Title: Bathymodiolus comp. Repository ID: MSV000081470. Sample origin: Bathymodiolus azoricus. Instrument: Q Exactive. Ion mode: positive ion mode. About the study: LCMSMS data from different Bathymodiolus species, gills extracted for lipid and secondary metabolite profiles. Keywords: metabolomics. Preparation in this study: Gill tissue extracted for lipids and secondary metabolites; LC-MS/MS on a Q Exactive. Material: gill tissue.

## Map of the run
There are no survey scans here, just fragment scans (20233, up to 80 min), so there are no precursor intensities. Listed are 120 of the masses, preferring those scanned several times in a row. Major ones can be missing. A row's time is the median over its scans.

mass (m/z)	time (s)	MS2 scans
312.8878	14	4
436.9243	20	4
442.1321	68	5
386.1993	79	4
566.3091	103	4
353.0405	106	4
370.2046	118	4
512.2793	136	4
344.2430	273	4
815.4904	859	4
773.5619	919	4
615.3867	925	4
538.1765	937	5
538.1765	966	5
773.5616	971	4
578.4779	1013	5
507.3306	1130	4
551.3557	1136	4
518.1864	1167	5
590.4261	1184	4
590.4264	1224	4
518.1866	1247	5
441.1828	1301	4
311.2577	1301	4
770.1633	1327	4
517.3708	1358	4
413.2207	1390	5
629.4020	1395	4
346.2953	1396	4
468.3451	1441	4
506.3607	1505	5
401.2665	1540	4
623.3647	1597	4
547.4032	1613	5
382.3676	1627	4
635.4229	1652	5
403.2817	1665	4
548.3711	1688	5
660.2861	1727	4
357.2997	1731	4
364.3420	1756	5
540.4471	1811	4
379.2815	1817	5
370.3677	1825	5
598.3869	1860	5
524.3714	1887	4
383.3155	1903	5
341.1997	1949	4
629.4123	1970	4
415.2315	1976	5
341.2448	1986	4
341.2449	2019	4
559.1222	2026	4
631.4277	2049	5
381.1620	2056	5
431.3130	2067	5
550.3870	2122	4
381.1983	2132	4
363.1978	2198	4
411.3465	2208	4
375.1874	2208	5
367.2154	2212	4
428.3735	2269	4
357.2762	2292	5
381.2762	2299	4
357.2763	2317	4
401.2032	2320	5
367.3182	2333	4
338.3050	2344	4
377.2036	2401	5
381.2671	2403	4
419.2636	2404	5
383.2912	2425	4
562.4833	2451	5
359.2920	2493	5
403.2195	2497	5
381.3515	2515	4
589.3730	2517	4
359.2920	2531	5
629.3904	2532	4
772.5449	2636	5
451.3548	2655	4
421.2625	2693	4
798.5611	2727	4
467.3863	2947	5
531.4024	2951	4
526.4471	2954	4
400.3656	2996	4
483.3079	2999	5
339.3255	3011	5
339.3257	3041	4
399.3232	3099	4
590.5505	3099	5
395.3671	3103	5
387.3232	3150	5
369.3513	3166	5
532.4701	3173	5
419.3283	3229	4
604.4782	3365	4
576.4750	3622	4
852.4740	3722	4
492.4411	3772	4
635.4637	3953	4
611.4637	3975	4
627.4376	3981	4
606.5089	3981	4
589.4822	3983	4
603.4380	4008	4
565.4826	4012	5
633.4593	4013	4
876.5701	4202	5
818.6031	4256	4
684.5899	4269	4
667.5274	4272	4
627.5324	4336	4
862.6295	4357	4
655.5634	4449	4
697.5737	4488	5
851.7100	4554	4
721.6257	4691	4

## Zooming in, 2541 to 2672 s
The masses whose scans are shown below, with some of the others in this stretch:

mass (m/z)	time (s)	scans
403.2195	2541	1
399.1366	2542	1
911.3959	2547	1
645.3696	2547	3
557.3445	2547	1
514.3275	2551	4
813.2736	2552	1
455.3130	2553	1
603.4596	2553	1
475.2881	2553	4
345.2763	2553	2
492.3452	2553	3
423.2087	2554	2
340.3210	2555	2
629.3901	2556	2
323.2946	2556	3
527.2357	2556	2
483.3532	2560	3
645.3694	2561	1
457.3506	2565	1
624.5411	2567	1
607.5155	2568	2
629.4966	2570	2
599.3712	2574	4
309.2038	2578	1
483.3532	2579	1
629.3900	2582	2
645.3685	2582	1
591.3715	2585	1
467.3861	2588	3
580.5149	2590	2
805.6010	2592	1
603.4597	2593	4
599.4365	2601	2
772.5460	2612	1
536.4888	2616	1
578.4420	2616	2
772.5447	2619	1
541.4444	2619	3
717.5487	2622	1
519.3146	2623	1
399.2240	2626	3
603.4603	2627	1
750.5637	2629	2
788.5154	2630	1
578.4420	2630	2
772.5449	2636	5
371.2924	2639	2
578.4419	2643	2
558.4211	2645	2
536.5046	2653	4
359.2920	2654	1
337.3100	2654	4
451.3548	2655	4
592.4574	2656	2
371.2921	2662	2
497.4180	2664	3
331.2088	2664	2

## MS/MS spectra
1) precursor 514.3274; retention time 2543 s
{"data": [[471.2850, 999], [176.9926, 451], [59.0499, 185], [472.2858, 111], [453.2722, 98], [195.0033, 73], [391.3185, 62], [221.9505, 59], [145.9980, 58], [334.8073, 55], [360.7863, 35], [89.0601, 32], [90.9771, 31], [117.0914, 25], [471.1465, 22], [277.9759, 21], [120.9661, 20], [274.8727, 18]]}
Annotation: Probably LPE O-20:2, C25H50NO6P, as [M+Na]+. Confidence 0.70.
Peaks:
471.2850 C23H45NaO6P+
391.3185 C23H44NaO3+
195.0033 C3H9NaO6P+
176.9926 C3H7NaO5P+
145.9980 C2H6NNaO3P+
59.0499 C3H7O+

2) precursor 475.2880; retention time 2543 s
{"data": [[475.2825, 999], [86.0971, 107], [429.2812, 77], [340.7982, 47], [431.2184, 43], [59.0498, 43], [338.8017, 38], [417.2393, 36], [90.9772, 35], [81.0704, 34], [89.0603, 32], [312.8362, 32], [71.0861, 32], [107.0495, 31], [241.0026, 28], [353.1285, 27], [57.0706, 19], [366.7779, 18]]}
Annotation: Fragments with one fitting formula: 107.0495 C7H7O+, 89.0603 C4H9O2+, 86.0971 C5H12N+, 81.0704 C6H9+, 71.0861 C5H11+, 59.0498 C3H7O+, 57.0706 C4H9+. Often a marker: 89.0603 (polyethylene glycol unit); isomers are possible.

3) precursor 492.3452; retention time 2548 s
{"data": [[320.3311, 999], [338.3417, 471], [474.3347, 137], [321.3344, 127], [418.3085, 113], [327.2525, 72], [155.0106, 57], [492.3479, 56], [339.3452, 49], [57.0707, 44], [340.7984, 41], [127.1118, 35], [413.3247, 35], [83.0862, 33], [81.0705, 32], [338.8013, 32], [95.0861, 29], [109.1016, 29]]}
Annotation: Probably LPE O-20:2, C25H50NO6P, as [M+H]+. Confidence 0.85.
Peaks:
492.3479 C25H51NO6P+ precursor
474.3347 C25H49NO5P+
418.3085 C22H45NO4P+
338.3417 C22H44NO+
320.3311 C22H42N+
155.0106 C3H8O5P+
57.0707 C4H9+

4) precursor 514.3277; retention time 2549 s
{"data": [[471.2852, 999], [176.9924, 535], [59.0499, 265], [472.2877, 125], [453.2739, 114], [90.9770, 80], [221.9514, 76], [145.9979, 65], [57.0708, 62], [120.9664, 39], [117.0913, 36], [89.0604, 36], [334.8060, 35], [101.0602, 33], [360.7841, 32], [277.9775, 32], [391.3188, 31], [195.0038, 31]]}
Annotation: Probably LPE O-20:2, C25H50NO6P, as [M+Na]+. Confidence 0.70.
Peaks:
471.2852 C23H45NaO6P+
453.2739 C23H43NaO5P+
176.9924 C3H7NaO5P+
145.9979 C2H6NNaO3P+
59.0499 C3H7O+
57.0708 C4H9+

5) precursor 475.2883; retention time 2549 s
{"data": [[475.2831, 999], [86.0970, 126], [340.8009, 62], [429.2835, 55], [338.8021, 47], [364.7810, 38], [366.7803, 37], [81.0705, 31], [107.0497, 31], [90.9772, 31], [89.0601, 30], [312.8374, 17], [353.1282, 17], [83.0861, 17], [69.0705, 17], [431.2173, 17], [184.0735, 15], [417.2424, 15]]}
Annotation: Losses from the precursor: CH2O2 to 429.2835. Fragments with one fitting formula: 107.0497 C7H7O+, 89.0601 C4H9O2+, 86.0970 C5H12N+, 83.0861 C6H11+, 81.0705 C6H9+, 69.0705 C5H9+. Often a marker: 89.0601 (polyethylene glycol unit); isomers are possible.

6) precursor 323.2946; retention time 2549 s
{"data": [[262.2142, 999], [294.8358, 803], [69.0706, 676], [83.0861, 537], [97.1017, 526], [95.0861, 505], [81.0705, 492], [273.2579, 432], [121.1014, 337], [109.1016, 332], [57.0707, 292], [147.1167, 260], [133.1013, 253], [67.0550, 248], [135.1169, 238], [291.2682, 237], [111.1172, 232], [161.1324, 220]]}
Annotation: Ion formula C21H39O2+; adduct and structure open. Confidence 0.98.
Peaks:
291.2682 C20H35O+
273.2579 C20H33+
161.1324 C12H17+
147.1167 C11H15+
135.1169 C10H15+
133.1013 C10H13+
121.1014 C9H13+
111.1172 C8H15+
109.1016 C8H13+
97.1017 C7H13+
95.0861 C7H11+
83.0861 C6H11+
81.0705 C6H9+
69.0706 C5H9+
67.0550 C5H7+
57.0707 C4H9+

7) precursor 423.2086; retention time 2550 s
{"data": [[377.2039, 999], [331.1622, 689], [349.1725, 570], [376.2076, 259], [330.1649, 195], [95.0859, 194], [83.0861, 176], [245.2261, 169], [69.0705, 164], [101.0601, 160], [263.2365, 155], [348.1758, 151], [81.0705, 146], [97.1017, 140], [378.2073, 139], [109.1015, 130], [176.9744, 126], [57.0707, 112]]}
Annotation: Losses from the precursor: CH2O2 to 377.2039. Fragments with one fitting formula: 109.1015 C8H13+, 101.0601 C5H9O2+, 97.1017 C7H13+, 95.0859 C7H11+, 83.0861 C6H11+, 81.0705 C6H9+, 69.0705 C5H9+.

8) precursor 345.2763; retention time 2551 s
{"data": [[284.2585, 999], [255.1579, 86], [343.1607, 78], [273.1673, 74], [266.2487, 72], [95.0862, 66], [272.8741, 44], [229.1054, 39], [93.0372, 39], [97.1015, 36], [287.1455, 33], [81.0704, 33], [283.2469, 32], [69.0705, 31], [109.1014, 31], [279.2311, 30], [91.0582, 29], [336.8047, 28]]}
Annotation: Ion formula C21H38NaO2+; adduct and structure open. This ion alone may not settle the call.

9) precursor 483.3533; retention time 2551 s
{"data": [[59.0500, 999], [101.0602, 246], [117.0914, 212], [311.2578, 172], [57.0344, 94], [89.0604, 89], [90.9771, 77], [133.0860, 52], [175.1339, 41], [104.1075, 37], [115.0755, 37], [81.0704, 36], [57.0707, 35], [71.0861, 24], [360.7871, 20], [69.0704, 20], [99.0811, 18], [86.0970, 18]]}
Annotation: [M+H]+ of C24H50O9; probably PPG (8), CC(O)COC(C)COC(C)COC(C)COC(C)COC(C)COC(C)COC(C)CO or a near isomer. Confidence 0.81. Class: Organooxygen compounds.
Peaks:
175.1339 C9H19O3+
133.0860 C6H13O3+
117.0914 C6H13O2+
101.0602 C5H9O2+
89.0604 C4H9O2+
59.0500 C3H7O+
57.0344 C3H5O+
Ranked candidates for C24H50O9 [M+H]+:
0.23 PPG (8), CC(O)COC(C)COC(C)COC(C)COC(C)COC(C)COC(C)COC(C)CO
0.13 CC(O)COC(C)COC(C)COC(C)COCC(C)OCC(C)OCC(C)OCC(C)O
0.64 not listed

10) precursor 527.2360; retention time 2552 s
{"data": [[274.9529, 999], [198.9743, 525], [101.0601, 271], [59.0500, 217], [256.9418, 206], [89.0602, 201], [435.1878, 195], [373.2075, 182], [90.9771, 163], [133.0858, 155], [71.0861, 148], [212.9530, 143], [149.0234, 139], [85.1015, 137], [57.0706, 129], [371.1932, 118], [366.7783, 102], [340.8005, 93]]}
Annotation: Fragments with one fitting formula: 101.0601 C5H9O2+, 89.0602 C4H9O2+, 85.1015 C6H13+, 71.0861 C5H11+, 57.0706 C4H9+. Often a marker: 89.0602 (polyethylene glycol unit); isomers are possible.

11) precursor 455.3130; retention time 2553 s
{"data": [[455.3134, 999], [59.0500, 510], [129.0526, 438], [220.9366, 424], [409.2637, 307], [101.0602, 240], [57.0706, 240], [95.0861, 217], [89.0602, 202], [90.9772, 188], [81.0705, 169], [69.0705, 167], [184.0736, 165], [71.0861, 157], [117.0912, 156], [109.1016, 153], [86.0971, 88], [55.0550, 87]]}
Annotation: Fragments with one fitting formula: 117.0912 C6H13O2+, 109.1016 C8H13+, 101.0602 C5H9O2+, 95.0861 C7H11+, 89.0602 C4H9O2+, 86.0971 C5H12N+, 81.0705 C6H9+, 71.0861 C5H11+, 69.0705 C5H9+, 57.0706 C4H9+, 55.0550 C4H7+. Often a marker: 89.0602 (polyethylene glycol unit); isomers are possible.

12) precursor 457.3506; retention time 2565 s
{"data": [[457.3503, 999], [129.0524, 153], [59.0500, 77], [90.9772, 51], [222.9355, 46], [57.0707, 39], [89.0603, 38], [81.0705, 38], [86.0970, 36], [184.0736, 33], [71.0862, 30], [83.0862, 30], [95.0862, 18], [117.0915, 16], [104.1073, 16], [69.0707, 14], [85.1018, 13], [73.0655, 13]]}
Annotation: Fragments with one fitting formula: 117.0915 C6H13O2+, 104.1073 C5H14NO+, 95.0862 C7H11+, 89.0603 C4H9O2+, 86.0970 C5H12N+, 85.1018 C6H13+, 83.0862 C6H11+, 81.0705 C6H9+, 73.0655 C4H9O+, 71.0862 C5H11+, 69.0707 C5H9+. Often a marker: 89.0603 (polyethylene glycol unit); isomers are possible.

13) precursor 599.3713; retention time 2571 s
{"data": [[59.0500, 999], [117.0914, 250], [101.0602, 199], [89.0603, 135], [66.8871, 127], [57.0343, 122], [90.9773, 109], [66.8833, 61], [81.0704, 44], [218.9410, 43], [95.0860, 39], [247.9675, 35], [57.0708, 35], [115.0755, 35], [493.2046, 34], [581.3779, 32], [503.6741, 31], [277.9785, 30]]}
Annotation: Likely formula C34H56O6 ([M+K]+, ion C34H56KO6+). This ion alone may not settle the call. Confidence 0.81.
Peaks:
117.0914 C6H13O2+
101.0602 C5H9O2+
81.0704 C6H9+
59.0500 C3H7O+
57.0343 C3H5O+

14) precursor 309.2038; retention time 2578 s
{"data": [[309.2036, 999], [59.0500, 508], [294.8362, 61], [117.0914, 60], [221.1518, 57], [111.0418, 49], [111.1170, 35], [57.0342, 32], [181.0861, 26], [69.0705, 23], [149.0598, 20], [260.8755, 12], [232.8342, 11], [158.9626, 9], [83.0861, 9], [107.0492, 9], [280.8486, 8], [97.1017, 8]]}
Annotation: Tentatively 2,2,4-Trimethyl-1,3-pentadienol diisobutyrate, CC(C)C(=O)OCC(C)(C)C(OC(=O)C(C)C)C(C)C or a related isomer (C16H30O4, [M+Na]+). Confidence 0.61.
Peaks:
309.2036 C16H30NaO4+ precursor
221.1518 C12H22NaO2+
117.0914 C6H13O2+
111.1170 C8H15+
111.0418 C4H8NaO2+
69.0705 C5H9+
59.0500 C3H7O+
57.0342 C3H5O+
Ranked candidates for C16H30O4 [M+Na]+:
0.30 2,2,4-Trimethyl-1,3-pentadienol diisobutyrate, CC(C)C(=O)OCC(C)(C)C(OC(=O)C(C)C)C(C)C
0.70 not listed

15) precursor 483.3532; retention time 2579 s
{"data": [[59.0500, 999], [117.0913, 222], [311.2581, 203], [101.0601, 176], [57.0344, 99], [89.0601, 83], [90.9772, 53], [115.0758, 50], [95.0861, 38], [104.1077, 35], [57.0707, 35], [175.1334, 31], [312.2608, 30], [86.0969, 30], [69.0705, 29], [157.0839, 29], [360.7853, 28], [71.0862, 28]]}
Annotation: [M+H]+ of C24H50O9; probably PPG (8), CC(O)COC(C)COC(C)COC(C)COC(C)COC(C)COC(C)COC(C)CO or a near isomer. Confidence 0.81.
Peaks:
117.0913 C6H13O2+
115.0758 C6H11O2+
101.0601 C5H9O2+
89.0601 C4H9O2+
59.0500 C3H7O+
57.0344 C3H5O+
Ranked candidates for C24H50O9 [M+H]+:
0.23 PPG (8), CC(O)COC(C)COC(C)COC(C)COC(C)COC(C)COC(C)COC(C)CO
0.13 CC(O)COC(C)COC(C)COC(C)COCC(C)OCC(C)OCC(C)OCC(C)O
0.64 not listed

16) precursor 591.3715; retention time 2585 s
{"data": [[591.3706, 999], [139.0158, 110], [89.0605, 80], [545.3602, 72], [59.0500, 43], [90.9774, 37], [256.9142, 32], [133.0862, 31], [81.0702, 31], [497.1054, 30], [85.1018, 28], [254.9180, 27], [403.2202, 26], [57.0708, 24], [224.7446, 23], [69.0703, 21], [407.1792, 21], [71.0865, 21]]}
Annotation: Fragments with one fitting formula: 133.0862 C6H13O3+, 89.0605 C4H9O2+, 85.1018 C6H13+, 81.0702 C6H9+, 69.0703 C5H9+. Often a marker: 133.0862 (polyethylene glycol unit), 89.0605 (polyethylene glycol unit); isomers are possible.

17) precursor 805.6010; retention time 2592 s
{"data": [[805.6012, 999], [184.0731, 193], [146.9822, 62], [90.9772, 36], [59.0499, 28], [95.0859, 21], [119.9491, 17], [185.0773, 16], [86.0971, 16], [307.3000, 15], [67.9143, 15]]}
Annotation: Fragments with one fitting formula: 95.0859 C7H11+, 86.0971 C5H12N+, 59.0499 C3H7O+.

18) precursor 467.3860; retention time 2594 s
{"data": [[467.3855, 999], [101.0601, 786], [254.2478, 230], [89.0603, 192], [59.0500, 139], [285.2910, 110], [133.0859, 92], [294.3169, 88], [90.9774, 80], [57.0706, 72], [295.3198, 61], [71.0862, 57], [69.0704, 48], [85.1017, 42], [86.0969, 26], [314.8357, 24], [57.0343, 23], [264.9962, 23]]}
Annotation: Fragments with one fitting formula: 133.0859 C6H13O3+, 101.0601 C5H9O2+, 89.0603 C4H9O2+, 85.1017 C6H13+, 71.0862 C5H11+, 69.0704 C5H9+, 57.0706 C4H9+. Often a marker: 89.0603 (polyethylene glycol unit); isomers are possible.

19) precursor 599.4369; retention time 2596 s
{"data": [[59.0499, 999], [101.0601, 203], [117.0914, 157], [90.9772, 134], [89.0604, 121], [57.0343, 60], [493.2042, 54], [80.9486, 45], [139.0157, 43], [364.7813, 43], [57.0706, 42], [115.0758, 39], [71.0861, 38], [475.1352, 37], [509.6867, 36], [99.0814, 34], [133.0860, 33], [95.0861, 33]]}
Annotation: Tentatively CC(O)COC(C)COC(C)COC(C)COC(C)COCC(C)OCC(C)OCC(C)OCC(C)OCC(C)O or a related isomer (C30H62O11, [M+H]+). Confidence 0.52. Class: Organooxygen compounds.
Peaks:
117.0914 C6H13O2+
101.0601 C5H9O2+
89.0604 C4H9O2+
59.0499 C3H7O+
57.0706 C4H9+
57.0343 C3H5O+

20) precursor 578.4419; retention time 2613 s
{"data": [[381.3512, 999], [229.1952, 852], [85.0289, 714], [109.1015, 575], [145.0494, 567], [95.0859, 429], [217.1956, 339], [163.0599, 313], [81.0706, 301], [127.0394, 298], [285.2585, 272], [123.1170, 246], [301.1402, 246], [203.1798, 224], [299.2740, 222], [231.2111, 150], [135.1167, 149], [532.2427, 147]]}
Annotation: Likely formula C34H56O6 ([M+NH4]+, ion C34H60NO6+). Confidence 0.97.
Peaks:
299.2740 C22H35+
285.2585 C21H33+
231.2111 C17H27+
229.1952 C17H25+
217.1956 C16H25+
203.1798 C15H23+
163.0599 C6H11O5+
145.0494 C6H9O4+
135.1167 C10H15+
127.0394 C6H7O3+
123.1170 C9H15+
109.1015 C8H13+
95.0859 C7H11+
85.0289 C4H5O2+
81.0706 C6H9+

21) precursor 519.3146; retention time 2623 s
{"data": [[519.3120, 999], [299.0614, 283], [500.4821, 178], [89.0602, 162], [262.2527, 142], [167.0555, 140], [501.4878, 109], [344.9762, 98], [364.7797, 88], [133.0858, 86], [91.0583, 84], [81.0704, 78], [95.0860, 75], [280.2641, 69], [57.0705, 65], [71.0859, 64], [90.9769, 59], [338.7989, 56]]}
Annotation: Fragments with one fitting formula: 95.0860 C7H11+, 89.0602 C4H9O2+, 81.0704 C6H9+, 71.0859 C5H11+, 57.0705 C4H9+. Often a marker: 89.0602 (polyethylene glycol unit); isomers are possible.

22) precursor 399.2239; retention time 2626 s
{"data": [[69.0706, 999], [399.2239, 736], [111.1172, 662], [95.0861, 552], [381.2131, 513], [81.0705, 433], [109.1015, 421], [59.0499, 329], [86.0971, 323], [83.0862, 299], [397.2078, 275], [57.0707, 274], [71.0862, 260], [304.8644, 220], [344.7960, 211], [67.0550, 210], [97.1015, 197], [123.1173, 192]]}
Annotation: Ranked ion formulas (unconfirmed): C18H31N4O6+, score 0.87. Top candidate: [M+H]+ of C18H30N4O6. Under C18H31N4O6+: peaks explained: 381.2131 C18H29N4O5+, 123.1173 C9H15+, 111.1172 C8H15+, 109.1015 C8H13+, 97.1015 C7H13+, 95.0861 C7H11+, 86.0971 C5H12N+, 83.0862 C6H11+, 81.0705 C6H9+, 71.0862 C5H11+, 69.0706 C5H9+, 67.0550 C5H7+, 59.0499 C3H7O+, 57.0707 C4H9+.

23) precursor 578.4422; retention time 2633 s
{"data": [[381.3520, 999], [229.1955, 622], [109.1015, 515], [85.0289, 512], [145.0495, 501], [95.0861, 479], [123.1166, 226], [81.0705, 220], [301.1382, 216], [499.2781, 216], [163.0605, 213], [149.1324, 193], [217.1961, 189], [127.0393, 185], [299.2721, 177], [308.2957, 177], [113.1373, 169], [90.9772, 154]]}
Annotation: Likely formula C34H56O6 ([M+NH4]+, ion C34H60NO6+). Confidence 0.96. Class: Steroids and steroid derivatives.
Peaks:
381.3520 C28H45+
308.2957 C20H38NO+
229.1955 C17H25+
217.1961 C16H25+
163.0605 C6H11O5+
149.1324 C11H17+
145.0495 C6H9O4+
127.0393 C6H7O3+
123.1166 C9H15+
109.1015 C8H13+
95.0861 C7H11+
85.0289 C4H5O2+
81.0705 C6H9+

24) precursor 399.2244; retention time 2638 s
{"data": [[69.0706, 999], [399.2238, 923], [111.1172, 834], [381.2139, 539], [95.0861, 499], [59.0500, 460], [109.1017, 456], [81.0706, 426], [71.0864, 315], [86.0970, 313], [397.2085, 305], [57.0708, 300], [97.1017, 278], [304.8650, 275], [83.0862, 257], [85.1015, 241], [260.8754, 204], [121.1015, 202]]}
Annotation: Ion C24H29F2N2O+; neutral C24H28F2N2O, RDBE 11; structure open.
Peaks:
399.2238 C24H29F2N2O+ precursor
381.2139 C24H27F2N2+
121.1015 C9H13+
111.1172 C8H15+
109.1017 C8H13+
97.1017 C7H13+
95.0861 C7H11+
86.0970 C5H12N+
85.1015 C6H13+
83.0862 C6H11+
81.0706 C6H9+
71.0864 C5H11+
69.0706 C5H9+
59.0500 C3H7O+
57.0708 C4H9+

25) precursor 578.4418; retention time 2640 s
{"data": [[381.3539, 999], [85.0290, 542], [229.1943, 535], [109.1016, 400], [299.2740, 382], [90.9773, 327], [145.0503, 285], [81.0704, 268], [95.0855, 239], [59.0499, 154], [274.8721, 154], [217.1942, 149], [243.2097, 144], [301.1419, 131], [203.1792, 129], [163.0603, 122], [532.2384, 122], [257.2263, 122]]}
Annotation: Likely formula C34H56O6 ([M+NH4]+, ion C34H60NO6+). Confidence 0.94.
Peaks:
381.3539 C28H45+
299.2740 C22H35+
257.2263 C19H29+
203.1792 C15H23+
163.0603 C6H11O5+
145.0503 C6H9O4+
109.1016 C8H13+
95.0855 C7H11+
85.0290 C4H5O2+
81.0704 C6H9+
59.0499 C3H7O+

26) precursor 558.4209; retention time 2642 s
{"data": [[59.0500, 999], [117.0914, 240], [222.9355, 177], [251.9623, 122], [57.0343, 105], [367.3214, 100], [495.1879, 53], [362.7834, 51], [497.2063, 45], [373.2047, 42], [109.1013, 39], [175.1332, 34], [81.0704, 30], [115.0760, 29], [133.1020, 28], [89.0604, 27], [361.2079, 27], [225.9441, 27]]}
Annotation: [M+NH4]+ of C27H56O10: PPG (9), CC(O)COC(C)COC(C)COC(C)COC(C)COC(C)COC(C)COC(C)COC(C)CO, or an isomer much like it. Confidence 0.94.
Peaks:
117.0914 C6H13O2+
59.0500 C3H7O+
57.0343 C3H5O+
Ranked candidates for C27H56O10 [M+NH4]+:
0.44 PPG (9), CC(O)COC(C)COC(C)COC(C)COC(C)COC(C)COC(C)COC(C)COC(C)CO
0.56 not listed

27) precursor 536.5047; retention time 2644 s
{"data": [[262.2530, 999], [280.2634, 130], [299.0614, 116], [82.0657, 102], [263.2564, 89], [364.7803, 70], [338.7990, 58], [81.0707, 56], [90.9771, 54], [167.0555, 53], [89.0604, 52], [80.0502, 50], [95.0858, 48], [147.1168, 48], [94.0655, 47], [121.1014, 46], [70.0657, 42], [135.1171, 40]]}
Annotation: Likely formula C34H65NO3 ([M+H]+, ion C34H66NO3+). Confidence 0.99.
Peaks:
280.2634 C18H34NO+
262.2530 C18H32N+
147.1168 C11H15+
121.1014 C9H13+
95.0858 C7H11+
94.0655 C6H8N+
82.0657 C5H8N+
81.0707 C6H9+
80.0502 C5H6N+
70.0657 C4H8N+

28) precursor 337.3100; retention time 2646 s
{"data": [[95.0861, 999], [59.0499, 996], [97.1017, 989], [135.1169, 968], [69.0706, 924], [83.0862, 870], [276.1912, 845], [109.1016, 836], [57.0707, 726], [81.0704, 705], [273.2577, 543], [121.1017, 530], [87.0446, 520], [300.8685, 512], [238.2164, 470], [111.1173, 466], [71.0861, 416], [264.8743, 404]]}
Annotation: Likely formula C22H40O2 ([M+H]+, ion C22H41O2+). Confidence 0.95.
Peaks:
273.2577 C20H33+
135.1169 C10H15+
121.1017 C9H13+
111.1173 C8H15+
109.1016 C8H13+
97.1017 C7H13+
95.0861 C7H11+
87.0446 C4H7O2+
83.0862 C6H11+
81.0704 C6H9+
71.0861 C5H11+
69.0706 C5H9+
59.0499 C3H7O+
57.0707 C4H9+

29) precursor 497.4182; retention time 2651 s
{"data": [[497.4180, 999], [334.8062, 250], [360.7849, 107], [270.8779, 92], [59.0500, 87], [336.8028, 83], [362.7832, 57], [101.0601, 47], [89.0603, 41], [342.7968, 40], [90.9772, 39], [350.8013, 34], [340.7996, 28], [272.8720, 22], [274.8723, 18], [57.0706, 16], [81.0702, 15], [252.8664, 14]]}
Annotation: Best ion formula, uncertain: C28H58NaO5+. This ion alone may not settle the call.

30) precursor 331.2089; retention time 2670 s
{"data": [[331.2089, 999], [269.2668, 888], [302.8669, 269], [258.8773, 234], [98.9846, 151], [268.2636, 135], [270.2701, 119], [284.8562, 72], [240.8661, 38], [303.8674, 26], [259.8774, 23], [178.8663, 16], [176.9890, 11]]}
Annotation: Ion formula C15H32NaO6+; adduct and structure open. This ion alone may not settle the call. Much of the strong signal is not assigned to this ion.

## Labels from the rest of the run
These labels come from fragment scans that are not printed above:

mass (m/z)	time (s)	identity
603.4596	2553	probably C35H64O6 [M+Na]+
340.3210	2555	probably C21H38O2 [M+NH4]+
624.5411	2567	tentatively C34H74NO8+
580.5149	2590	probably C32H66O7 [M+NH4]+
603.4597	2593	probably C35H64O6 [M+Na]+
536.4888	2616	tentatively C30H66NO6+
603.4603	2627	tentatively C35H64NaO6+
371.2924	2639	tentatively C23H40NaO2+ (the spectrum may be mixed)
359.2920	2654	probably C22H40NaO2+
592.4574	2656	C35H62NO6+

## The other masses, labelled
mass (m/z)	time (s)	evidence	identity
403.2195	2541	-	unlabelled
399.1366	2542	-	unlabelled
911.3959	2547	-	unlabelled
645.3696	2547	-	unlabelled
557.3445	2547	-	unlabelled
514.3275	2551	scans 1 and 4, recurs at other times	likely LPE O-20:2, C25H50NO6P [M+Na]+ (perhaps background, or a peak's tail)
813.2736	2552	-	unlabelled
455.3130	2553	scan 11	unlabelled
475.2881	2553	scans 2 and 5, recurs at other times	unlabelled (perhaps background, or a peak's tail)
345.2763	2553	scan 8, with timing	probably [M+Na]+ of the molecule that gives 340.3210 (C21H38O2)
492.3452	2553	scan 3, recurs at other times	likely LPE O-20:2, C25H50NO6P [M+H]+ (perhaps background, or a peak's tail)
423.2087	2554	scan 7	unlabelled
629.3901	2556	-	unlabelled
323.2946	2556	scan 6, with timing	probably [M+H]+ of the molecule that gives 340.3210 (C21H38O2)
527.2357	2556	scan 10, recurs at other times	unlabelled (perhaps background, or a peak's tail)
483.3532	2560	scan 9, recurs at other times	likely PPG (8) or an isomer, C24H50O9 [M+H]+, usually a lab contaminant (perhaps background, or a peak's tail)
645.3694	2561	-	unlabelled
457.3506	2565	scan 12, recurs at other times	unlabelled (perhaps background, or a peak's tail)
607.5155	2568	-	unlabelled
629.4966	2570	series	likely a PEG-type polymer or detergent, in a series with steps of C2H4O
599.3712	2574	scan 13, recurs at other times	probably C34H56O6 [M+K]+ (perhaps background, or a peak's tail)
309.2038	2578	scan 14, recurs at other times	tentatively 2,2,4-Trimethyl-1,3-pentadienol diisobutyrate or an isomer, C16H30O4 [M+Na]+, usually a lab contaminant (perhaps background, or a peak's tail)
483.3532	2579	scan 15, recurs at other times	likely PPG (8) or an isomer, C24H50O9 [M+H]+, usually a lab contaminant (perhaps background, or a peak's tail)
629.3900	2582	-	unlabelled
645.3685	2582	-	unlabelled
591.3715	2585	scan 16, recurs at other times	unlabelled (perhaps background, or a peak's tail)
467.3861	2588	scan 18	unlabelled
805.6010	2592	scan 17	unlabelled
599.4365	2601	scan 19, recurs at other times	tentatively CC(O)COC(C)COC(C)COC(C)COC(C)COCC(C)OCC(C)OCC(C)OCC(C)OCC(C)O or an isomer, C30H62O11 [M+H]+, usually a lab contaminant (perhaps background, or a peak's tail)
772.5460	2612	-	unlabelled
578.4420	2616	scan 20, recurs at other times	probably C34H56O6 [M+NH4]+ (perhaps background, or a peak's tail)
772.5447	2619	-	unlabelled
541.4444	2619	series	likely a PEG-type polymer or detergent, in a series with steps of C2H4O
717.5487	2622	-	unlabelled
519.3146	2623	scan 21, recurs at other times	unlabelled (perhaps background, or a peak's tail)
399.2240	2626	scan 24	C24H29F2N2O+
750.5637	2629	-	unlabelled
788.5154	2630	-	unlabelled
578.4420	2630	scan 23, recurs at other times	probably C34H56O6 [M+NH4]+ (perhaps background, or a peak's tail)
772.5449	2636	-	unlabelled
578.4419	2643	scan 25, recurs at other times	probably C34H56O6 [M+NH4]+ (perhaps background, or a peak's tail)
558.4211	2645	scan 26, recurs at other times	PPG (9) or an isomer, C27H56O10 [M+NH4]+, usually a lab contaminant (perhaps background, or a peak's tail)
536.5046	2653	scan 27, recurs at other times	probably C34H65NO3 [M+H]+ (perhaps background, or a peak's tail)
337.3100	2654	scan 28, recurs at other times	probably C22H40O2 [M+H]+ (perhaps background, or a peak's tail)
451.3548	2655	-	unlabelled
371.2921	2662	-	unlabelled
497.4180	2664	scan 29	tentatively C28H58NaO5+, in a PEG-type series, so probably a contaminant
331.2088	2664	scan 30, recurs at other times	probably C15H32NaO6+ (the spectrum may be mixed) (perhaps background, or a peak's tail)

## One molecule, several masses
- At 2555 s, 3 masses probably come from one molecule, C21H38O2: 340.3210 [M+NH4]+, 323.2946 [M+H]+ and 345.2763 [M+Na]+.